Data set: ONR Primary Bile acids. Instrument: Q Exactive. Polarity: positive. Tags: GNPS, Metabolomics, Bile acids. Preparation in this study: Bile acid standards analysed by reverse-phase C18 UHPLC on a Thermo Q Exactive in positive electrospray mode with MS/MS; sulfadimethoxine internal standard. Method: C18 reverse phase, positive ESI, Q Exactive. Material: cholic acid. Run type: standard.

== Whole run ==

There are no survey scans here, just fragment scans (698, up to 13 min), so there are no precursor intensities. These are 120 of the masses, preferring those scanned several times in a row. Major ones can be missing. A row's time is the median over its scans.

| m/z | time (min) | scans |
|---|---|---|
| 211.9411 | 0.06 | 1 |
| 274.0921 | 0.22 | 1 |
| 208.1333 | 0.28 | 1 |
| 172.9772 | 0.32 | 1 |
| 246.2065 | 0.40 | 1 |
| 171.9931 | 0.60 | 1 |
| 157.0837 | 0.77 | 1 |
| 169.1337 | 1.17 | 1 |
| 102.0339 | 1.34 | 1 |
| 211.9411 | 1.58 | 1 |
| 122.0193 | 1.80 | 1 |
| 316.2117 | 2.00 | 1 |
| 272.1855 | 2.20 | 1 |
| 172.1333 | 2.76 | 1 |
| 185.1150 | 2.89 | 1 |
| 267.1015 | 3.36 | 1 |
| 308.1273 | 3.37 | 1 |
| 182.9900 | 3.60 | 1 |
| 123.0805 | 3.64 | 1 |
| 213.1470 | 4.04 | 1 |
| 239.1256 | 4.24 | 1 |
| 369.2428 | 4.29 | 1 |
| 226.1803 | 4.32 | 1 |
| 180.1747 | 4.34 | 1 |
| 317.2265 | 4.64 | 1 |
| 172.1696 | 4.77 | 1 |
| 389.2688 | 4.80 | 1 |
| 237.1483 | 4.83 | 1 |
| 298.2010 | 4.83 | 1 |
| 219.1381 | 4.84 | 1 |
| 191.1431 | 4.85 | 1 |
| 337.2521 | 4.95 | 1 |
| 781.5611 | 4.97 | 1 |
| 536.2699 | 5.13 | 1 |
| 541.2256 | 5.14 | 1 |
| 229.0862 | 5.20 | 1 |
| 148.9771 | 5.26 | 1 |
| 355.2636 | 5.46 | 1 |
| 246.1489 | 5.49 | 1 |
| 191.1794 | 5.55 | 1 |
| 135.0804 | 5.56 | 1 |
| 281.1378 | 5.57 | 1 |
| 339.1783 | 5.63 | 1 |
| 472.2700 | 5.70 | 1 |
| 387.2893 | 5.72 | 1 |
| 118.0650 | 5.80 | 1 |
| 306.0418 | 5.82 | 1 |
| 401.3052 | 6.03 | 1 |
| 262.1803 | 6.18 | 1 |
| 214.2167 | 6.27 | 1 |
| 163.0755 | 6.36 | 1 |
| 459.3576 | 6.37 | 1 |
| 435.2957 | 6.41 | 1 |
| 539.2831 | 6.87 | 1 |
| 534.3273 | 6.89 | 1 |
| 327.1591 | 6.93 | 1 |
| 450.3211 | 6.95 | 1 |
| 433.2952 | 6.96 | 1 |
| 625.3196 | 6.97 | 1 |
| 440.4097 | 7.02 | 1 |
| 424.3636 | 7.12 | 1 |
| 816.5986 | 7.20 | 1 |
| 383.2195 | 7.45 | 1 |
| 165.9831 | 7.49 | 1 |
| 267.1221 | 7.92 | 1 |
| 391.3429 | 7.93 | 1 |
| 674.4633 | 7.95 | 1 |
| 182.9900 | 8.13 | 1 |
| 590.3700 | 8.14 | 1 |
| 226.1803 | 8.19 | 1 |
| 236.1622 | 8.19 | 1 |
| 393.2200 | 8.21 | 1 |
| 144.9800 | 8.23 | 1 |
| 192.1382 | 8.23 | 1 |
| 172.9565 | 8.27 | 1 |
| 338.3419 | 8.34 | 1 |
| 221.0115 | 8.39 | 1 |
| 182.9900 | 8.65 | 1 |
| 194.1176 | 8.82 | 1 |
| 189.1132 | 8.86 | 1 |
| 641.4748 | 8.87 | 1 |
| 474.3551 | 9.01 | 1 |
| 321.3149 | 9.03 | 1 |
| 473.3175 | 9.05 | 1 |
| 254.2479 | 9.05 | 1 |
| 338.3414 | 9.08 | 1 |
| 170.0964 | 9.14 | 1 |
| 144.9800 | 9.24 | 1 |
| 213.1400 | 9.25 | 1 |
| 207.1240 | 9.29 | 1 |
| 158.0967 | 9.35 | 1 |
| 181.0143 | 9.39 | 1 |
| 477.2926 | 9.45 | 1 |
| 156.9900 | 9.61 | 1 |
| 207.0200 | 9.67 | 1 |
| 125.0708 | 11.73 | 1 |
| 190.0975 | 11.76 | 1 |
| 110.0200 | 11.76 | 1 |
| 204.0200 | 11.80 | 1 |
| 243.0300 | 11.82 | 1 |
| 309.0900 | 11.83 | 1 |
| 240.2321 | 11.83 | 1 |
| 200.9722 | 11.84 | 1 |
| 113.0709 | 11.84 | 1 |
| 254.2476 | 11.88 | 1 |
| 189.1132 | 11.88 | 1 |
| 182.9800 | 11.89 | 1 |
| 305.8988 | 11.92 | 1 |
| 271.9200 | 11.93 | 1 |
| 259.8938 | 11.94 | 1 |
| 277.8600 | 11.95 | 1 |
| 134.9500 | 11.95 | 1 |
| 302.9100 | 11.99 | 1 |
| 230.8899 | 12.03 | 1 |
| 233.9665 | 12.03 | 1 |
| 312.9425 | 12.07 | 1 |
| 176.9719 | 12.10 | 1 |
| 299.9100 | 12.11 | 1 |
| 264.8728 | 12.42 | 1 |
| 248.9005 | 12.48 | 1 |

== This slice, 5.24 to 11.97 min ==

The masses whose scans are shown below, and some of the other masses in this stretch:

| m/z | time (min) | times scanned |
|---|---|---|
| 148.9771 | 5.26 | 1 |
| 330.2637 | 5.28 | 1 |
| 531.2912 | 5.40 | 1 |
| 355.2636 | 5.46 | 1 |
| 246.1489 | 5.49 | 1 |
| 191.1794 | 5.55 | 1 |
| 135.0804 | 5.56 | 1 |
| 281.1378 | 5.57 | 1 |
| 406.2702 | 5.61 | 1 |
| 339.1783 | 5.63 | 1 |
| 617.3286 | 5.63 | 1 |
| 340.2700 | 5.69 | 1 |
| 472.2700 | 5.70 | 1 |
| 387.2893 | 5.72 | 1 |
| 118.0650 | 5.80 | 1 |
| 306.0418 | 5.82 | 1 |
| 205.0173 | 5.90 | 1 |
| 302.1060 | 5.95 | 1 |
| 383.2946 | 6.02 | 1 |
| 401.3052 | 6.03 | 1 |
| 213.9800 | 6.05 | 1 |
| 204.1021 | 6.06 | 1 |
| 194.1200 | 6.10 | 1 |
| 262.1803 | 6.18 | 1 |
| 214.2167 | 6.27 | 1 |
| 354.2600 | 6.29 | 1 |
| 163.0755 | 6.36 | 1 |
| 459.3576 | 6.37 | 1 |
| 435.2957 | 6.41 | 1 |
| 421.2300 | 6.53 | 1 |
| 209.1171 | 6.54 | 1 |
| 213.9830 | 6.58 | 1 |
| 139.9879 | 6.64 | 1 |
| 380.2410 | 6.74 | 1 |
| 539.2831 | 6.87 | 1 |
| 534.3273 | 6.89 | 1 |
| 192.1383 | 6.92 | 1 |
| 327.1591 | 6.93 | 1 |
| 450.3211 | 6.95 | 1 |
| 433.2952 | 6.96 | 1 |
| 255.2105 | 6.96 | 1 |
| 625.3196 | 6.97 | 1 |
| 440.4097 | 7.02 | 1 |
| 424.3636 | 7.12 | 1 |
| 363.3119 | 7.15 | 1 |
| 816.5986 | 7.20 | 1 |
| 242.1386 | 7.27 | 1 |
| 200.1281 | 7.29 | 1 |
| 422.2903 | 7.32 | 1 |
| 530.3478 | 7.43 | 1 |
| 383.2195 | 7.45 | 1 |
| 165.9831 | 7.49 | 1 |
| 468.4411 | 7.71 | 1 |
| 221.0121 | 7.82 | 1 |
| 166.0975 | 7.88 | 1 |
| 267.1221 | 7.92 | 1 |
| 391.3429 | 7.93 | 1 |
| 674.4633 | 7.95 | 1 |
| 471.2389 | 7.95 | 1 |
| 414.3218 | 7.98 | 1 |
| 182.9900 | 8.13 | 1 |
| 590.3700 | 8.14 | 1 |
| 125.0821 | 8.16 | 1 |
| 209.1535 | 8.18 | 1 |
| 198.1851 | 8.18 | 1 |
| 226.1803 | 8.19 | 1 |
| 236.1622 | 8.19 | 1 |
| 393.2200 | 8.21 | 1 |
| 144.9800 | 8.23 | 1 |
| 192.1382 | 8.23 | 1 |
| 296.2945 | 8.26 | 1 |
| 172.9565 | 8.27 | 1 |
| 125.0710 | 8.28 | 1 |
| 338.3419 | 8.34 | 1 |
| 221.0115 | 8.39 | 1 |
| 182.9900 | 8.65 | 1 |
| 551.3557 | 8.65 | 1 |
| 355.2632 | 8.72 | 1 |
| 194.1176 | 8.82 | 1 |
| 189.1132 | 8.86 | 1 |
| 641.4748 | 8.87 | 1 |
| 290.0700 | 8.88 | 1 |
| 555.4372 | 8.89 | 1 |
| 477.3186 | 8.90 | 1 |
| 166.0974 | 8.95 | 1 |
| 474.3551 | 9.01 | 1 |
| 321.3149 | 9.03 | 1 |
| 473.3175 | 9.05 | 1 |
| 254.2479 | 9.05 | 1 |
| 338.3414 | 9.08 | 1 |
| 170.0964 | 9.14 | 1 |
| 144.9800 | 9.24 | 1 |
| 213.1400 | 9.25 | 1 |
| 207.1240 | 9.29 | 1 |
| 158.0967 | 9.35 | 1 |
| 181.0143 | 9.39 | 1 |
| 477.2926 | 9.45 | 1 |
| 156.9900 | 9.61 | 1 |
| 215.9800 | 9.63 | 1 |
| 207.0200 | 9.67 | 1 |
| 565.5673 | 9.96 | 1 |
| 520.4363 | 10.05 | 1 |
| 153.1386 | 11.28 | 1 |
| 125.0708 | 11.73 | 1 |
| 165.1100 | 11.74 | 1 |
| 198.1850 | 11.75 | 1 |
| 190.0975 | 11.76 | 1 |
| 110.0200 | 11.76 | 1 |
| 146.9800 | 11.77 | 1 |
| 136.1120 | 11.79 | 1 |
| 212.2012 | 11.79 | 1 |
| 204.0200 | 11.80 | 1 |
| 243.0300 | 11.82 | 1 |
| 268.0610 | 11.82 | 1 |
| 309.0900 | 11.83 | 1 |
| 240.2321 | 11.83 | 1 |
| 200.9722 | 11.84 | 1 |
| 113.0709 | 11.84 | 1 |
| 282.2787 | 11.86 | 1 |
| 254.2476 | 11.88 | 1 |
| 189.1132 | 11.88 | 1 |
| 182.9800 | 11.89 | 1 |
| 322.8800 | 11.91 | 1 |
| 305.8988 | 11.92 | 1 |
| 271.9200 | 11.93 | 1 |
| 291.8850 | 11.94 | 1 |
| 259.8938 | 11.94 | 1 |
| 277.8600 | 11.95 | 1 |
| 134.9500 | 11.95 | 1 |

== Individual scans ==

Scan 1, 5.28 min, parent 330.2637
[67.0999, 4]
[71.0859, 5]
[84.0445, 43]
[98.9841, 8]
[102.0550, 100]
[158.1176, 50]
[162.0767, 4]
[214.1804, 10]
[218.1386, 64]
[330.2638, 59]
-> Likely formula C18H35NO4 ([M+H]+, ion C18H36NO4+). Estimated probability 0.84.
Fragment ions:
m/z 71.0859 C5H11+
m/z 84.0445 C4H6NO+
m/z 102.0550 C4H8NO2+
m/z 158.1176 C8H16NO2+
m/z 162.0767 C6H12NO4+
m/z 214.1804 C12H24NO2+
m/z 218.1386 C10H20NO4+
m/z 330.2638 C18H36NO4+ precursor

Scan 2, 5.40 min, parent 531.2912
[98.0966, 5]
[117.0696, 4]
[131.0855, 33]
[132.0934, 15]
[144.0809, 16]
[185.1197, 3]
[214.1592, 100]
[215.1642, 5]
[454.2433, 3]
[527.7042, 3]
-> Tentative formulas, best first: C25H43N2O10+, score 0.48.

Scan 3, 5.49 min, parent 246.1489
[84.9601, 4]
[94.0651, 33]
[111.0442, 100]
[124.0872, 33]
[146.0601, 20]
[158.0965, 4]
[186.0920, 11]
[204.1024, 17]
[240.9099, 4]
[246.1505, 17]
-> Likely formula C15H19NO2 ([M+H]+, ion C15H20NO2+). Estimated probability 0.80.
Fragment ions:
m/z 94.0651 C6H8N+
m/z 111.0442 C6H7O2+
m/z 146.0601 C9H8NO+
m/z 158.0965 C11H12N+ loss of C4H8O2
m/z 186.0920 C12H12NO+ loss of C3H8O
m/z 204.1024 C12H14NO2+ loss of C3H6
m/z 246.1505 C15H20NO2+ precursor

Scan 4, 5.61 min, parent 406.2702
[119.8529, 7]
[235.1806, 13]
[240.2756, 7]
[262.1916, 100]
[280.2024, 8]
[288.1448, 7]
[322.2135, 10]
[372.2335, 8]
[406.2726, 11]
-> Tentative formulas, best first: C22H36N3O4+, score 0.65. Top candidate: [M+H]+ of C22H35N3O4. Under C22H36N3O4+: assigned product ions: 322.2135 C17H28N3O3+, 280.2024 C15H26N3O2+, 262.1916 C15H24N3O+, 235.1806 C14H23N2O+.

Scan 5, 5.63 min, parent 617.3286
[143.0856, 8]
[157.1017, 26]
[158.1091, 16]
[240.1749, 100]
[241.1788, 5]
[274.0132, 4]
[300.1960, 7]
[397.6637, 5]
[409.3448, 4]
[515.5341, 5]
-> Unassigned.

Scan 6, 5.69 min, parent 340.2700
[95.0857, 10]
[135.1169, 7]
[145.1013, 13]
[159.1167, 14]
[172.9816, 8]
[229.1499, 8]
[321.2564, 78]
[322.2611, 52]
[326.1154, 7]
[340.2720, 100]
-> Unassigned.

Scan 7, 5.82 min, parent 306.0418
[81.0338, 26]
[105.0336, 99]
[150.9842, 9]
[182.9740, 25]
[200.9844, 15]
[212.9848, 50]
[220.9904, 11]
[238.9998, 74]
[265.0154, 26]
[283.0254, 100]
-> Reads as iron adduct ion (FeC13H16NO4+). Estimated probability 0.60.

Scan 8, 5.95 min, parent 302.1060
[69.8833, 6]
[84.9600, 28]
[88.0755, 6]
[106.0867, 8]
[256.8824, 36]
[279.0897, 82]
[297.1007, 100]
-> Not annotated.

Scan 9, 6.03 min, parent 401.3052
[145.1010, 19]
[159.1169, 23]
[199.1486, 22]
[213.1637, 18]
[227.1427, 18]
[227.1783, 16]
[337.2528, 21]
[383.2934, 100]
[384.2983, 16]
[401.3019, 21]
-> [M+H-2H2O]+ of C26H44O5; best candidate, uncertain: CCOC(=O)CCC(C)C1CCC2C3C(O)CC4CC(O)CCC4(C)C3CC(O)C12C. Estimated probability 0.68. Likely class: Steroids and steroid derivatives.
Fragment ions:
m/z 145.1010 C11H13+
m/z 159.1169 C12H15+
m/z 199.1486 C15H19+
m/z 213.1637 C16H21+
m/z 227.1427 C16H19O+
m/z 337.2528 C24H33O+
m/z 383.2934 C26H39O2+ loss of H2O
m/z 401.3019 C26H41O3+ precursor
Structure candidates for C26H44O5 [M+H-2H2O]+, most likely first:
CCOC(=O)CCC(C)C1CCC2C3C(O)CC4CC(O)CCC4(C)C3CC(O)C12C (0.68)
Dihomocholic acid, CC(CCCCC(=O)O)C1CCC2C3C(O)CC4CC(O)CCC4(C)C3CC(O)C12C (0.03)
other (0.29)

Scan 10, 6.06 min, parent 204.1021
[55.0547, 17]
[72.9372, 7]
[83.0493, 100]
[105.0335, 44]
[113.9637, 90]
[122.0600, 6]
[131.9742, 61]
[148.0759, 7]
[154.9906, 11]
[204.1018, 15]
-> Composition C12H14NO2+; not identified further.

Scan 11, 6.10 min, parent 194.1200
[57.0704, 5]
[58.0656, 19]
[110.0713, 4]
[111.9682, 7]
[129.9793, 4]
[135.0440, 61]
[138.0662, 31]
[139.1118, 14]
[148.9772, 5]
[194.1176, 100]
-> Not annotated.

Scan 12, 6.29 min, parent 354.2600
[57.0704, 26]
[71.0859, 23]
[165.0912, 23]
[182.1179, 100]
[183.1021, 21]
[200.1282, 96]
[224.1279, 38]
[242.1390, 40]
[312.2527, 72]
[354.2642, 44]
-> No confident match or formula.

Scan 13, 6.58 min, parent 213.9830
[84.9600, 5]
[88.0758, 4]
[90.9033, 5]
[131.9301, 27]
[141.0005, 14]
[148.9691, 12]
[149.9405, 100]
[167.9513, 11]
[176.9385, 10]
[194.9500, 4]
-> Likely inorganic or metal-containing ion. Estimated probability 0.80.

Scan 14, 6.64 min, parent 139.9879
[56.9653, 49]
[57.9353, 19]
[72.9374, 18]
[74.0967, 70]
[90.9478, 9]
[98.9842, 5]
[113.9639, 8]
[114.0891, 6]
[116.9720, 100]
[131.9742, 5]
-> Likely inorganic or metal-containing ion. Estimated probability 0.80.

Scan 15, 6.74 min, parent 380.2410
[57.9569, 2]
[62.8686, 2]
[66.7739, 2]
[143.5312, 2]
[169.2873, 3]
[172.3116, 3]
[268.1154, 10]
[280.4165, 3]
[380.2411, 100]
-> Best ion formula, uncertain: C19H35NNaO5+. This scan alone may not settle the call.

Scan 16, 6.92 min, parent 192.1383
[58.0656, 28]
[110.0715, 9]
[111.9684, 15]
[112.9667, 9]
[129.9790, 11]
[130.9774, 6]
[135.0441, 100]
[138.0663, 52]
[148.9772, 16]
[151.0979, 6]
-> Best ion formula, uncertain: C12H18NO+. The call may need more than this one scan. Much of the strong signal is not assigned to this ion.

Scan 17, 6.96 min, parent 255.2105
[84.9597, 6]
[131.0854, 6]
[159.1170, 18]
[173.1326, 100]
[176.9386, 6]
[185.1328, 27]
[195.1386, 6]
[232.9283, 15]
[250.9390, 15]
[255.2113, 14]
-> Composition C19H27+; not identified further. This scan alone may not settle the call. Estimated probability 0.92.
Fragment ions:
m/z 131.0854 C10H11+
m/z 159.1170 C12H15+ loss of C7H12
m/z 173.1326 C13H17+ loss of C6H10
m/z 185.1328 C14H17+ loss of C5H10
m/z 255.2113 C19H27+ precursor
Structure candidates, most likely first:
18-Norabieta-8,11,13-trien-4-ol, CC(C)c1ccc2c(c1)CCC1C(C)(O)CCCC21C as [M+H-H2O]+ (0.31)
C=C1CCCC2(C)c3ccc(C(C)C)cc3CCC12 as [M+H]+ (0.13)
CC1=CCC2(C)c3ccc(C(C)C)cc3CCC2C1 as [M+H]+ (0.03)
other (0.53)

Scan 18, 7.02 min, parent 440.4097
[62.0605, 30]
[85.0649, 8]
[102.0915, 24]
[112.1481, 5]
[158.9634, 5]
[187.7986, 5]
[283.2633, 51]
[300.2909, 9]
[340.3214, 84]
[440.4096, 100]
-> Likely formula C27H53NO3 ([M+H]+, ion C27H54NO3+). Estimated probability 0.96.
Fragment ions:
m/z 62.0605 C2H8NO+
m/z 85.0649 C5H9O+
m/z 102.0915 C5H12NO+
m/z 283.2633 C18H35O2+
m/z 300.2909 C18H38NO2+
m/z 340.3214 C21H42NO2+
m/z 440.4096 C27H54NO3+ precursor
Structure candidates for C27H53NO3 [M+H]+, most likely first:
CCCCCCCCCCCCCCCC(=O)OCCN1C(C)(C)CC(O)CC1(C)C (in silico) (0.20)
other (0.80)

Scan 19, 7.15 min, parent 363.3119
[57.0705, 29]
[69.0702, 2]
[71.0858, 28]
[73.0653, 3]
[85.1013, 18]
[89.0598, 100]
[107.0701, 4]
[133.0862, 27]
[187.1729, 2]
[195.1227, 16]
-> Tentative: 3,6,9,12-Tetraoxatetracosan-1-ol (C20H42O5, [M+H]+), C(CO)OCCOCCOCCOCCCCCCCCCCCC, or a close isomer. Chain isomers are possible.
Fragment ions:
m/z 57.0705 C4H9+
m/z 69.0702 C5H9+
m/z 71.0858 C5H11+
m/z 73.0653 C4H9O+
m/z 85.1013 C6H13+
m/z 107.0701 C4H11O3+
m/z 195.1227 C8H19O5+

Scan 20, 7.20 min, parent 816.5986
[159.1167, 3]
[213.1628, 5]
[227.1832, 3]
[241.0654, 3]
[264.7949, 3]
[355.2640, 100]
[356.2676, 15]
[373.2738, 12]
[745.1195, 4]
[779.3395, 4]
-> [M+NH4]+ of C48H78O9; best candidate, uncertain: CC(CCC(=O)OC1CCC2(C)C(C1)CC(O)C1C2CC(O)C2(C)C(C(C)CCC(=O)O)CCC12)C1CCC2C3C(O)CC4CC(O)CCC4(C)C3CC(O)C12C. Estimated probability 0.53.
Fragment ions:
m/z 355.2640 C24H35O2+
m/z 373.2738 C24H37O3+
Structure candidates for C48H78O9 [M+NH4]+, most likely first:
CC(CCC(=O)OC1CCC2(C)C(C1)CC(O)C1C2CC(O)C2(C)C(C(C)CCC(=O)O)CCC12)C1CCC2C3C(O)CC4CC(O)CCC4(C)C3CC(O)C12C (0.53)
other (0.47)

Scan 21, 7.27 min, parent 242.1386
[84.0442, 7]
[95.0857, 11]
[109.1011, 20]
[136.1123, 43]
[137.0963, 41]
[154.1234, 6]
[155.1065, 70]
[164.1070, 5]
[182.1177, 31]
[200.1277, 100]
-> Composition C12H20NO4+; not identified further. Estimated probability 0.99.
Fragment ions:
m/z 84.0442 C4H6NO+
m/z 95.0857 C7H11+
m/z 109.1011 C8H13+
m/z 136.1123 C9H14N+
m/z 137.0963 C9H13O+
m/z 154.1234 C9H16NO+ loss of C3H4O3
m/z 155.1065 C9H15O2+ loss of C3H5NO2
m/z 164.1070 C10H14NO+ loss of C2H6O3
m/z 182.1177 C10H16NO2+ loss of C2H4O2
m/z 200.1277 C10H18NO3+ loss of C2H2O

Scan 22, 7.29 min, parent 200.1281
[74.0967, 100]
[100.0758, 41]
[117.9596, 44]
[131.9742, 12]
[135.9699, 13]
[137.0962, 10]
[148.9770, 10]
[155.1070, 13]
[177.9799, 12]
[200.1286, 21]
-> Likely formula C10H17NO3 ([M+H]+, ion C10H18NO3+). Estimated probability 0.74.
Fragment ions:
m/z 74.0967 C4H12N+
m/z 100.0758 C5H10NO+
m/z 137.0962 C9H13O+ loss of CH5NO2
m/z 155.1070 C9H15O2+ loss of CH3NO
m/z 200.1286 C10H18NO3+ precursor

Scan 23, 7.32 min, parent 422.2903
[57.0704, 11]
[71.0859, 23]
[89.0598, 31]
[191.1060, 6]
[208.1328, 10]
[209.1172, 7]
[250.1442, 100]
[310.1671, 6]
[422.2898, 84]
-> Best ion formula, uncertain: C24H40NO5+. Estimated probability 0.51.
Fragment ions:
m/z 57.0704 C4H9+
m/z 71.0859 C5H11+
m/z 191.1060 C12H15O2+
m/z 208.1328 C12H18NO2+
m/z 209.1172 C12H17O3+
m/z 250.1442 C14H20NO3+
m/z 422.2898 C24H40NO5+ precursor

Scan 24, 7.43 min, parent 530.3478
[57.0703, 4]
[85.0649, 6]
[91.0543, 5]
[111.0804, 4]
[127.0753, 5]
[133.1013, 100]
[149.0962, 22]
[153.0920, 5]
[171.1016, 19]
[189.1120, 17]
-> Composition C31H48NO6+; not identified further. Estimated probability 0.97. Likely class: Benzene and substituted derivatives.
Fragment ions:
m/z 85.0649 C5H9O+
m/z 91.0543 C7H7+
m/z 111.0804 C7H11O+
m/z 127.0753 C7H11O2+
m/z 133.1013 C10H13+
m/z 149.0962 C10H13O+
m/z 153.0920 C9H13O2+
m/z 171.1016 C9H15O3+
m/z 189.1120 C9H17O4+

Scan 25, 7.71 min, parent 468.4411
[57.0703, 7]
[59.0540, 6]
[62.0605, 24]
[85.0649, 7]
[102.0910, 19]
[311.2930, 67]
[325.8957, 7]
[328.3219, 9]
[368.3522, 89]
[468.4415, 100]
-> Likely CCCCCCCCCCCCCCCCCC(=O)OCCN1C(C)(C)CC(O)CC1(C)C or a close isomer (C29H57NO3, [M+H]+). Estimated probability 0.71.
Fragment ions:
m/z 57.0703 C4H9+
m/z 62.0605 C2H8NO+
m/z 85.0649 C5H9O+
m/z 102.0910 C5H12NO+
m/z 328.3219 C20H42NO2+
m/z 368.3522 C23H46NO2+
m/z 468.4415 C29H58NO3+ precursor

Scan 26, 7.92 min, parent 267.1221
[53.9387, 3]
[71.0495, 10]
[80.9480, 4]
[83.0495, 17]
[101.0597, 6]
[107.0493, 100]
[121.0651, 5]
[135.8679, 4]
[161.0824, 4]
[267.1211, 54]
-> Tentative formulas, best first: C14H19O5+, score 0.41.

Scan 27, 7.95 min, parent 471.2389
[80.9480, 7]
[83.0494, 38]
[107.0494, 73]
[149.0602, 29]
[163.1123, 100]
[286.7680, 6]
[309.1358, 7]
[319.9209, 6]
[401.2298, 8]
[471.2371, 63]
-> Likely formula C27H34O7 ([M+H]+, ion C27H35O7+). Estimated probability 0.72.
Fragment ions:
m/z 83.0494 C5H7O+
m/z 107.0494 C7H7O+
m/z 149.0602 C9H9O2+
m/z 163.1123 C11H15O+
m/z 471.2371 C27H35O7+ precursor
Structure candidates for C27H34O7 [M+H]+, most likely first:
CC(C)(C)c1cc(CCC(=O)OCC2(COC(=O)CCc3ccc(O)cc3)COC2)ccc1O (in silico) (0.17)
other (0.83)

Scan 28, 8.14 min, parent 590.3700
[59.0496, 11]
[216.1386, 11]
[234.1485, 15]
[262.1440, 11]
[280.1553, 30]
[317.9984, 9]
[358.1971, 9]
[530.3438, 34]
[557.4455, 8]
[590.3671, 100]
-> Unknown.

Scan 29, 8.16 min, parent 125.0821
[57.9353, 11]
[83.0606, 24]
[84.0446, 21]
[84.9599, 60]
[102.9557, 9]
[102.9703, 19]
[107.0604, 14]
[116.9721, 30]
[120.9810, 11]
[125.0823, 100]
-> Best ion formula, uncertain: C5H9N4+.

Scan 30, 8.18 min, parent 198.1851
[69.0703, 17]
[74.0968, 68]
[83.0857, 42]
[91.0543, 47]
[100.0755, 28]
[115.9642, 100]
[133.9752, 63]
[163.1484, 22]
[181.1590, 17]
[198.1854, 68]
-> Composition C12H24NO+; not identified further. Estimated probability 0.99.
Fragment ions:
m/z 69.0703 C5H9+
m/z 74.0968 C4H12N+
m/z 83.0857 C6H11+
m/z 91.0543 C7H7+
m/z 100.0755 C5H10NO+ loss of C7H14
m/z 163.1484 C12H19+ loss of H2O + NH3
m/z 181.1590 C12H21O+ loss of NH3
m/z 198.1854 C12H24NO+ precursor

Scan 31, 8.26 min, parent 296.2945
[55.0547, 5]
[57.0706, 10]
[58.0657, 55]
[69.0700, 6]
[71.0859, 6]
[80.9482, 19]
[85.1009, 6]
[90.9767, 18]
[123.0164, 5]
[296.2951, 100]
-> Likely formula C19H37NO ([M+H]+, ion C19H38NO+). Estimated probability 0.75.
Fragment ions:
m/z 55.0547 C4H7+
m/z 57.0706 C4H9+
m/z 58.0657 C3H8N+
m/z 69.0700 C5H9+
m/z 71.0859 C5H11+
m/z 85.1009 C6H13+
m/z 296.2951 C19H38NO+ precursor

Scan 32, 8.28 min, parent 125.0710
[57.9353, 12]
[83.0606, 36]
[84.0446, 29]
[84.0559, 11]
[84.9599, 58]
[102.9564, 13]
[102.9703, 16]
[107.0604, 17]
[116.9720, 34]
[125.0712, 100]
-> Best ion formula, uncertain: C6H9N2O+.

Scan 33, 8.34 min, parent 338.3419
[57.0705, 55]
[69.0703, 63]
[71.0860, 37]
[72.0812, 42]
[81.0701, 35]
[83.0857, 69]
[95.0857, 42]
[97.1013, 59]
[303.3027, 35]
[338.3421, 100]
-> Likely formula C22H43NO ([M+H]+, ion C22H44NO+). Estimated probability 0.93.
Fragment ions:
m/z 57.0705 C4H9+
m/z 69.0703 C5H9+
m/z 71.0860 C5H11+
m/z 72.0812 C4H10N+
m/z 81.0701 C6H9+
m/z 83.0857 C6H11+
m/z 95.0857 C7H11+
m/z 97.1013 C7H13+
m/z 338.3421 C22H44NO+ precursor

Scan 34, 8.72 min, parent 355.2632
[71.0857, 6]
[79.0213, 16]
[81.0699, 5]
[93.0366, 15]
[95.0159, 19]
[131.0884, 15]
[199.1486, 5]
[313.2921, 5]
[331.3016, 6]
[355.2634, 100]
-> Best ion formula, uncertain: C24H35O2+. The call may need more than this one scan.

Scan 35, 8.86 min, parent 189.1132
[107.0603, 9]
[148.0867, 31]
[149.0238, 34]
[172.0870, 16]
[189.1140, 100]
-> Composition C10H13N4+; not identified further. Estimated probability 0.92.
Fragment ions:
m/z 107.0603 C6H7N2+ loss of C4H6N2
m/z 148.0867 C8H10N3+ loss of C2H3N
m/z 172.0870 C10H10N3+ loss of NH3
m/z 189.1140 C10H13N4+ precursor

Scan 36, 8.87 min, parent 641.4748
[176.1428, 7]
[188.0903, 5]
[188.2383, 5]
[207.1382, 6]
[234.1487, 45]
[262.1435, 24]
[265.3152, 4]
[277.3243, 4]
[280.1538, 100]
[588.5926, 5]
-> Best ion formula, uncertain: C35H65N2O8+. Estimated probability 0.68.
Fragment ions:
m/z 176.1428 C12H18N+
m/z 207.1382 C13H19O2+
m/z 234.1487 C14H20NO2+
m/z 262.1435 C15H20NO3+
m/z 280.1538 C15H22NO4+

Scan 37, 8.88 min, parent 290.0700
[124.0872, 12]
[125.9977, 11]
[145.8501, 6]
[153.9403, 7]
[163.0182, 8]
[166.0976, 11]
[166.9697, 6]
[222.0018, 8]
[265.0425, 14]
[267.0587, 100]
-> Unknown.

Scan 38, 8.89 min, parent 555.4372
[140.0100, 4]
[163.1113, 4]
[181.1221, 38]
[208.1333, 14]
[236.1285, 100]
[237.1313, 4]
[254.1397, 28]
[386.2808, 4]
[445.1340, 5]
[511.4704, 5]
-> Tentative formulas, best first: C31H59N2O6+, score 0.78. Under C31H59N2O6+: fragment formulas: 254.1397 C13H20NO4+, 236.1285 C13H18NO3+, 208.1333 C12H18NO2+, 181.1221 C11H17O2+.

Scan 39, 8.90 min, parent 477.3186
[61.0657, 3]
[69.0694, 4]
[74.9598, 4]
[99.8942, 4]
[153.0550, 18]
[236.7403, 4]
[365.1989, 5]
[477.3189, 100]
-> No annotation.

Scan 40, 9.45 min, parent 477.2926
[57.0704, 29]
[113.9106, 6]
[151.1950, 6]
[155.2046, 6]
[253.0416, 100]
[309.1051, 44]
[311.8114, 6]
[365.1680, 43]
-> Best ion formula, uncertain: C28H43FO3P+. Estimated probability 0.62.
Fragment ions:
m/z 57.0704 C4H9+
m/z 309.1051 C16H19FO3P+
m/z 365.1680 C20H27FO3P+
Structure candidates for C28H42FO3P [M+H]+, most likely first:
CC(C)(C)c1ccc(OP(=O)(F)Oc2ccc(C(C)(C)C)cc2C(C)(C)C)c(C(C)(C)C)c1 (0.49)
other (0.51)

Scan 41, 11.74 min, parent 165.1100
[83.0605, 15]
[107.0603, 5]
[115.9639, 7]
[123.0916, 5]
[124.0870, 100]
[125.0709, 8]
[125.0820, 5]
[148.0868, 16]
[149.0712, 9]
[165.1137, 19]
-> Unknown.

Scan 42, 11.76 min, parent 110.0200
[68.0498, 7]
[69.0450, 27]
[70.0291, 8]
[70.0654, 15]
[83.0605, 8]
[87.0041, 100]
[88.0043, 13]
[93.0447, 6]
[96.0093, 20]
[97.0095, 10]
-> Unassigned.

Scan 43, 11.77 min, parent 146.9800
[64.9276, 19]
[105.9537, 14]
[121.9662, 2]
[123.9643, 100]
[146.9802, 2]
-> Reads as magnesium adduct ion (MgC2H4N2O2Cl+). Estimated probability 0.69.

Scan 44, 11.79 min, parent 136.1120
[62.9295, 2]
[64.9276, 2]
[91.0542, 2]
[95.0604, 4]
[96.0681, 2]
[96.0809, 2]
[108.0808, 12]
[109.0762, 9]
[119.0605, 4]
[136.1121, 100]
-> Composition C9H14N+; not identified further.

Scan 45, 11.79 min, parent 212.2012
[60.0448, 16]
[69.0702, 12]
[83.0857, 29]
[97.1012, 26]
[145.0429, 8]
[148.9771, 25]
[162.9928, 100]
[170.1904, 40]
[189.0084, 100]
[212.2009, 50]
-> Composition C13H26NO+; not identified further. Much of the strong signal is not assigned to this ion.

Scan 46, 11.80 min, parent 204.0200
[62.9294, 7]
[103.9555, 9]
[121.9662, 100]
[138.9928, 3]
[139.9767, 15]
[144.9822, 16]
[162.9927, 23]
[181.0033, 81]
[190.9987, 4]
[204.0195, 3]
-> Likely metal adduct ion. Estimated probability 0.71.

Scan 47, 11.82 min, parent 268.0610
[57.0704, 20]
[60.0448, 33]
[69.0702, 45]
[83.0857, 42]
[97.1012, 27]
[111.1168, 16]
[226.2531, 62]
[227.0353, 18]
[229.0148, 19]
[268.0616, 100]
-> No annotation.

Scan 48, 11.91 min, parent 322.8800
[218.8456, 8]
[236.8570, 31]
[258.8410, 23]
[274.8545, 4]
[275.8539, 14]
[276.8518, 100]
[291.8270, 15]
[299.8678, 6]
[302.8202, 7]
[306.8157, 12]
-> Likely inorganic or metal-containing ion. Estimated probability 0.80.

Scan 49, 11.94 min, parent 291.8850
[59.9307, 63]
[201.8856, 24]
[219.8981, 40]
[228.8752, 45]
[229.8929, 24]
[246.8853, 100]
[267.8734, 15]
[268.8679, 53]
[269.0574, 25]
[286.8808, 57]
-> Likely inorganic or metal-containing ion. Estimated probability 0.80.

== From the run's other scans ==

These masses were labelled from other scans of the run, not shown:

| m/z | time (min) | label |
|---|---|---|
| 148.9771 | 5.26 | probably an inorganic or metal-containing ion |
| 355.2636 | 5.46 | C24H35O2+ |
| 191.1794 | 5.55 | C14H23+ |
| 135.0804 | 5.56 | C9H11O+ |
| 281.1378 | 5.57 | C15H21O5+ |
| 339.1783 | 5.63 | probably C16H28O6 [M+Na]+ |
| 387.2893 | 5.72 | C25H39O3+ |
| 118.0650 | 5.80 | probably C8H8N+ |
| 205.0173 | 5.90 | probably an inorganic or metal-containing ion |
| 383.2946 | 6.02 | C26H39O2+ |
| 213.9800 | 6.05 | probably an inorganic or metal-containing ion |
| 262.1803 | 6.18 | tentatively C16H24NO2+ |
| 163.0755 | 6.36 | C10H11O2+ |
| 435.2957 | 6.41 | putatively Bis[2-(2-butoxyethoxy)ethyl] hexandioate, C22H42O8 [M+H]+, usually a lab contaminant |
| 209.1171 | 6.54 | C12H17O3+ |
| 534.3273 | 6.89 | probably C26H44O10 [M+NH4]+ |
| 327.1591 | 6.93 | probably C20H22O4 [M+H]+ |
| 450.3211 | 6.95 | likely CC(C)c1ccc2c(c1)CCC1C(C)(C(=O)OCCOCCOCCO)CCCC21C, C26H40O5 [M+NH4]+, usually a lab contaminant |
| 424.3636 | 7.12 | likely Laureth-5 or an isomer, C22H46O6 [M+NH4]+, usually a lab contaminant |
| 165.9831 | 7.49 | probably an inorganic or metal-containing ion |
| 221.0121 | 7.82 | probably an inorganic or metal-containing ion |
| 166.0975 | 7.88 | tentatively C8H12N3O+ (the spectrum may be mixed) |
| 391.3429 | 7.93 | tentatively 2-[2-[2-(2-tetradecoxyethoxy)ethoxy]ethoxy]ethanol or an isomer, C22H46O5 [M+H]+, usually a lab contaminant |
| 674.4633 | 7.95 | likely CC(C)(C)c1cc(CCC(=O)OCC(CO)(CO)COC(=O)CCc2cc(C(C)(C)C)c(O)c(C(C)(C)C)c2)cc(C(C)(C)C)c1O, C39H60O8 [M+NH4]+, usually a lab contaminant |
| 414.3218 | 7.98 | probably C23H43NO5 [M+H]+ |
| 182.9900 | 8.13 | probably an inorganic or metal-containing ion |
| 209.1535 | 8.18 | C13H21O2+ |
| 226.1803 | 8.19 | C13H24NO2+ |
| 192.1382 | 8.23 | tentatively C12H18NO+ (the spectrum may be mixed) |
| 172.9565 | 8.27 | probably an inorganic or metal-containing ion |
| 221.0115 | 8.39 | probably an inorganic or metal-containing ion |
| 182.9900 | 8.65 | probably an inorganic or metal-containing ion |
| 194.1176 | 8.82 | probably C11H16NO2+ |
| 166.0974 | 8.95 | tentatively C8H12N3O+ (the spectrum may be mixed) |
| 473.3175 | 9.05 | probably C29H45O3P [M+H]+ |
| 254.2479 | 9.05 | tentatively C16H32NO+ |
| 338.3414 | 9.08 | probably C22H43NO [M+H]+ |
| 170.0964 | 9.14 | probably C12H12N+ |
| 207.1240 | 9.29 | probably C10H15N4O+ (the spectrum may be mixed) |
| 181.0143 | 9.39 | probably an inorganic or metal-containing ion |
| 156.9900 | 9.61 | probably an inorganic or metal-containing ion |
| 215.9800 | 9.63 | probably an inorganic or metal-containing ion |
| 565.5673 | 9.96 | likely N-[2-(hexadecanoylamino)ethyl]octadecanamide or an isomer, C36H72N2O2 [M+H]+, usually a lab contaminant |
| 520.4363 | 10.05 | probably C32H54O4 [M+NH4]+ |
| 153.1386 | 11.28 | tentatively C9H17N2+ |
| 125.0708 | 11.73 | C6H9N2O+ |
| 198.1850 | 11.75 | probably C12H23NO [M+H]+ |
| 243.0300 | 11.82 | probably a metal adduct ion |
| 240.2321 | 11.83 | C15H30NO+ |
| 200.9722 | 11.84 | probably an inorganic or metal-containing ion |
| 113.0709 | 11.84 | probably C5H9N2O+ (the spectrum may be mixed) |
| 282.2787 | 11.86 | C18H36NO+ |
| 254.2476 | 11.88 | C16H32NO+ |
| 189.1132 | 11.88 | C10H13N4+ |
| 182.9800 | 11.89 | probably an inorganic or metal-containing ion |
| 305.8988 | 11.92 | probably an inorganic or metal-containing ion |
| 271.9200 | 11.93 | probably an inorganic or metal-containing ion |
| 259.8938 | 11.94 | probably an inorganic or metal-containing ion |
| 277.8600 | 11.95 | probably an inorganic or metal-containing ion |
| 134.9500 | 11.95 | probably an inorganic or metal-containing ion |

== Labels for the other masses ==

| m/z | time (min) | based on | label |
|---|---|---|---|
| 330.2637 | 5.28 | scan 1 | probably C18H35NO4 [M+H]+ |
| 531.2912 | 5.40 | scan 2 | unlabelled |
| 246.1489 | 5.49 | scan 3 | probably C15H19NO2 [M+H]+ |
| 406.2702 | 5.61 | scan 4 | unlabelled |
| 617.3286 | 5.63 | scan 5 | unlabelled |
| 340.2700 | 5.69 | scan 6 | unlabelled |
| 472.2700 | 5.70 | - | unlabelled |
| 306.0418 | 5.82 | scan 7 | probably an iron adduct ion |
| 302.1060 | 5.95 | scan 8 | unlabelled |
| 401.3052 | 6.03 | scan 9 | tentatively CCOC(=O)CCC(C)C1CCC2C3C(O)CC4CC(O)CCC4(C)C3CC(O)C12C, C26H44O5 [M+H-2H2O]+ |
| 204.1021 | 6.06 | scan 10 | probably C12H14NO2+ |
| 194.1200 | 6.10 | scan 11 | unlabelled |
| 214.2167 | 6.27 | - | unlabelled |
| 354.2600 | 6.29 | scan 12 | unlabelled |
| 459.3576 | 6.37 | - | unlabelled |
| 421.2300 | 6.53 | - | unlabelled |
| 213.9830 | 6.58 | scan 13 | probably an inorganic or metal-containing ion |
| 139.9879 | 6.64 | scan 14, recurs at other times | probably an inorganic or metal-containing ion (perhaps background, or a peak's tail) |
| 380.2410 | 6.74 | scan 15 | tentatively C19H35NNaO5+ |
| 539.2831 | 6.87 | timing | probably [M+Na]+ of the molecule that gives 534.3273 (C26H44O10) |
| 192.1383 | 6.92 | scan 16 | tentatively C12H18NO+ (the spectrum may be mixed) |
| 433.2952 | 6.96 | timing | probably [M+H]+ of the molecule that gives 450.3211 (C26H40O5), usually a lab contaminant |
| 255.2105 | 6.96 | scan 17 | probably C19H27+ |
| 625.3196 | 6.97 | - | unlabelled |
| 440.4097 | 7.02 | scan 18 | probably C27H53NO3 [M+H]+ |
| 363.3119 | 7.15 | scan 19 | tentatively 3,6,9,12-Tetraoxatetracosan-1-ol or an isomer, C20H42O5 [M+H]+, usually a lab contaminant |
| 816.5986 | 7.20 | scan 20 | tentatively CC(CCC(=O)OC1CCC2(C)C(C1)CC(O)C1C2CC(O)C2(C)C(C(C)CCC(=O)O)CCC12)C1CCC2C3C(O)CC4CC(O)CCC4(C)C3CC(O)C12C, C48H78O9 [M+NH4]+ |
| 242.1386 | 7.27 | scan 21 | C12H20NO4+ |
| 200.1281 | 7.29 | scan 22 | probably C10H17NO3 [M+H]+ |
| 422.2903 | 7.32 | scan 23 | tentatively C24H40NO5+ |
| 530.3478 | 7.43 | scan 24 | C31H48NO6+ |
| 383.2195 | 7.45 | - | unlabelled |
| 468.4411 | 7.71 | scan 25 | likely CCCCCCCCCCCCCCCCCC(=O)OCCN1C(C)(C)CC(O)CC1(C)C or an isomer, C29H57NO3 [M+H]+, usually a lab contaminant |
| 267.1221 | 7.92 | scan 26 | unlabelled |
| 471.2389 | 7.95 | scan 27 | probably C27H34O7 [M+H]+ |
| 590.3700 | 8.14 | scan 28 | unlabelled |
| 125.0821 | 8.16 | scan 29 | tentatively C5H9N4+ |
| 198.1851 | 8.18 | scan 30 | C12H24NO+ |
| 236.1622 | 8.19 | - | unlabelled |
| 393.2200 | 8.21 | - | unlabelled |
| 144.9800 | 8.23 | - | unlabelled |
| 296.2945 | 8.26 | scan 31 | probably C19H37NO [M+H]+ |
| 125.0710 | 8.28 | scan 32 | tentatively C6H9N2O+ |
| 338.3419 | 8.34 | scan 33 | probably C22H43NO [M+H]+ |
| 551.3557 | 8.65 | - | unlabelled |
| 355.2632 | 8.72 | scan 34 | tentatively C24H35O2+ |
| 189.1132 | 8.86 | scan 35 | C10H13N4+ |
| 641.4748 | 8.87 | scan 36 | tentatively C35H65N2O8+ |
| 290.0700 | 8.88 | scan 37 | unlabelled |
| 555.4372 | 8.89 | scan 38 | unlabelled |
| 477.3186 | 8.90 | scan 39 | unlabelled |
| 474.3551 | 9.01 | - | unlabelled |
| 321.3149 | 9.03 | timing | probably [M+H-NH3]+ of the molecule that gives 338.3414 (C22H43NO) |
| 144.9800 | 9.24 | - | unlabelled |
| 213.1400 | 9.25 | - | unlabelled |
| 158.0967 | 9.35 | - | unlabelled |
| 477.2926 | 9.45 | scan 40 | tentatively C28H43FO3P+ |
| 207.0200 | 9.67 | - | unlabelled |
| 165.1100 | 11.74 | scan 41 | unlabelled |
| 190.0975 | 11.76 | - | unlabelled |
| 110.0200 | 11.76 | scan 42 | unlabelled |
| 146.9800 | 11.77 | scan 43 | probably a magnesium adduct ion |
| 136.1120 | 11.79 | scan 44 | probably C9H14N+ |
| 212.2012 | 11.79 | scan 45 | probably C13H26NO+ (the spectrum may be mixed) |
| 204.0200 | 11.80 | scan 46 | probably a metal adduct ion |
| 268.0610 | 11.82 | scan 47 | unlabelled |
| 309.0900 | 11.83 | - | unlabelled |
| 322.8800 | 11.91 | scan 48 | probably an inorganic or metal-containing ion |
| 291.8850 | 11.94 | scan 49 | probably an inorganic or metal-containing ion |

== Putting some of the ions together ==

- At 6.89 min, 2 masses probably come from one molecule, C26H44O10: 534.3273 [M+NH4]+ and 539.2831 [M+Na]+.
- At 6.95 min, 2 masses probably come from one molecule, likely CC(C)c1ccc2c(c1)CCC1C(C)(C(=O)OCCOCCOCCO)CCCC21C (C26H40O5), usually a lab contaminant: 450.3211 [M+NH4]+ and 433.2952 [M+H]+.
- At 9.08 min, 2 masses probably come from one molecule, C22H43NO: 338.3414 [M+H]+ and 321.3149 [M+H-NH3]+.